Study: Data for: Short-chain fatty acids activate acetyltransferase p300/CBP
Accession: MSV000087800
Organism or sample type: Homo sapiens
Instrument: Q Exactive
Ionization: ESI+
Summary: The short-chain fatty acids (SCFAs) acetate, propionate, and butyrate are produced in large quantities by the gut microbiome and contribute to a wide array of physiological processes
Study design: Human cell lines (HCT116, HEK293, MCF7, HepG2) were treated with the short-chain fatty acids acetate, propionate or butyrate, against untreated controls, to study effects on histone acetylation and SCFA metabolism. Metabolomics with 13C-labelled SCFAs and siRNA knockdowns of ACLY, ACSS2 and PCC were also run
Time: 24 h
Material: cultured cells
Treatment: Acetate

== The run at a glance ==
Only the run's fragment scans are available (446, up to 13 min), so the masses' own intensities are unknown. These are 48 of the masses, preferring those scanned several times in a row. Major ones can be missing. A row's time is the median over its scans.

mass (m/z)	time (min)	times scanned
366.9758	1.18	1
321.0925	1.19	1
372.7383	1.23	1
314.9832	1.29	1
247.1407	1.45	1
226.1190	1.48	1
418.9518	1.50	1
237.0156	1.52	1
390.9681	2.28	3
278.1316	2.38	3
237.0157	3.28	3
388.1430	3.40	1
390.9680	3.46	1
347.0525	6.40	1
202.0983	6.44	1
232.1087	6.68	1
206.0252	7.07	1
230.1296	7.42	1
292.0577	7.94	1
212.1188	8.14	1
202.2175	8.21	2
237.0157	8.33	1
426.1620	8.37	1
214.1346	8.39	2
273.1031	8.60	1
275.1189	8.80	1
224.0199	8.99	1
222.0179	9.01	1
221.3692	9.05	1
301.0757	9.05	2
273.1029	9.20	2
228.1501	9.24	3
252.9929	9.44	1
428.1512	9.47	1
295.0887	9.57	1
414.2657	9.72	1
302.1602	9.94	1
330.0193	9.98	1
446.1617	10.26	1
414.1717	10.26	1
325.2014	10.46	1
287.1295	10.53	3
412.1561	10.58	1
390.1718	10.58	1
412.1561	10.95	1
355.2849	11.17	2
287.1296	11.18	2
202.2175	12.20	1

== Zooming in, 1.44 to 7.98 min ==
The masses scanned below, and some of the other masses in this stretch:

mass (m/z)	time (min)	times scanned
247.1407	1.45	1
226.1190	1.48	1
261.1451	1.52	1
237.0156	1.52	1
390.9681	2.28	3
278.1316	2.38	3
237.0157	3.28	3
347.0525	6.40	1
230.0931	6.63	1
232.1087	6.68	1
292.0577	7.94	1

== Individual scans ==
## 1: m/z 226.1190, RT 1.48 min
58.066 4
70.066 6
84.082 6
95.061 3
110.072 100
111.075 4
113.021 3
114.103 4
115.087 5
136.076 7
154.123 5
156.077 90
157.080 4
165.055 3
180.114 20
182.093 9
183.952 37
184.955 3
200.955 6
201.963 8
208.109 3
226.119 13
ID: C10H16N3O3+; most likely C10H15N3O3 as [M+H]+. No structure assigned. Class: Carboxylic acids and derivatives.
Annotated peaks:
  226.119: C10H16N3O3+ (precursor)
  182.093: C8H12N3O2+ loss of C2H4O
  180.114: C9H14N3O+ loss of CH2O2
  156.077: C6H10N3O2+ loss of C4H6O
  154.123: C9H16NO+ loss of CN2O2
  136.076: C8H10NO+ loss of C2H6N2O2
  115.087: C5H11N2O+
  110.072: C5H8N3+
  84.082: C5H10N+
  70.066: C4H8N+
  58.066: C3H8N+

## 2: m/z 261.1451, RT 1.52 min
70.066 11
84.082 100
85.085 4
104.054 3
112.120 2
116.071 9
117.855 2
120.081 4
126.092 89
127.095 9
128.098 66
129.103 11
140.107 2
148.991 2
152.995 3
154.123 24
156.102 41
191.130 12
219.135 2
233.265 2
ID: C11H21N2O5+; most likely C11H20N2O5 as [M+H]+. No structure assigned.
Annotated peaks:
  156.102: C8H14NO2+
  154.123: C9H16NO+
  126.092: C7H12NO+
  116.071: C5H10NO2+
  84.082: C5H10N+
  70.066: C4H8N+
Possible structures for C11H20N2O5 [M+H]+ (probability):
  CC(=O)NC(CCCCNC(C)C(=O)O)C(=O)O (12%)
  none of these (88%)

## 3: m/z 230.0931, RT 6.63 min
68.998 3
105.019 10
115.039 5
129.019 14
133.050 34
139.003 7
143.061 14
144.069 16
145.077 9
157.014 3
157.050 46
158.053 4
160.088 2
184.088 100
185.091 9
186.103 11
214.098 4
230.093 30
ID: C12H12N3O2+; most likely C12H11N3O2 as [M+H]+. No structure assigned.
Annotated peaks:
  230.093: C12H12N3O2+ (precursor)
  186.103: C11H12N3+ loss of CO2
  184.088: C11H10N3+ loss of CH2O2
  145.077: C9H9N2+ loss of C3H3NO2
  144.069: C9H8N2+•
  143.061: C9H7N2+ loss of C3H5NO2

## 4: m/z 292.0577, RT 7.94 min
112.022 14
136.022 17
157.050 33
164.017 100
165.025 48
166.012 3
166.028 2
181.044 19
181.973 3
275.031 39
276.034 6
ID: C13H14N3OS2+; most likely C13H13N3OS2 as [M+H]+. No structure assigned.
Annotated peaks:
  275.031: C13H11N2OS2+ loss of NH3
  181.044: C8H9N2OS+
  165.025: C8H7NOS+•
  164.017: C8H6NOS+
  136.022: C7H6NS+
  112.022: C5H6NS+

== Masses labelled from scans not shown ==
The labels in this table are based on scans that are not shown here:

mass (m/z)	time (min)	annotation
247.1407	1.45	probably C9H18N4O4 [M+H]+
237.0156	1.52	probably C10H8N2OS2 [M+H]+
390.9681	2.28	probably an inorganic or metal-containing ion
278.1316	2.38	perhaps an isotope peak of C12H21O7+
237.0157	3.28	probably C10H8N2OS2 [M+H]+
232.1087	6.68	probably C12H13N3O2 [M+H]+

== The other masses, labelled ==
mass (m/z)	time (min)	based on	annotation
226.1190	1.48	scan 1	probably C10H15N3O3 [M+H]+
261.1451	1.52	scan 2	probably C11H20N2O5 [M+H]+
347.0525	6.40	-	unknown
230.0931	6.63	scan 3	probably C12H11N3O2 [M+H]+
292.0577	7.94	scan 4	probably C13H13N3OS2 [M+H]+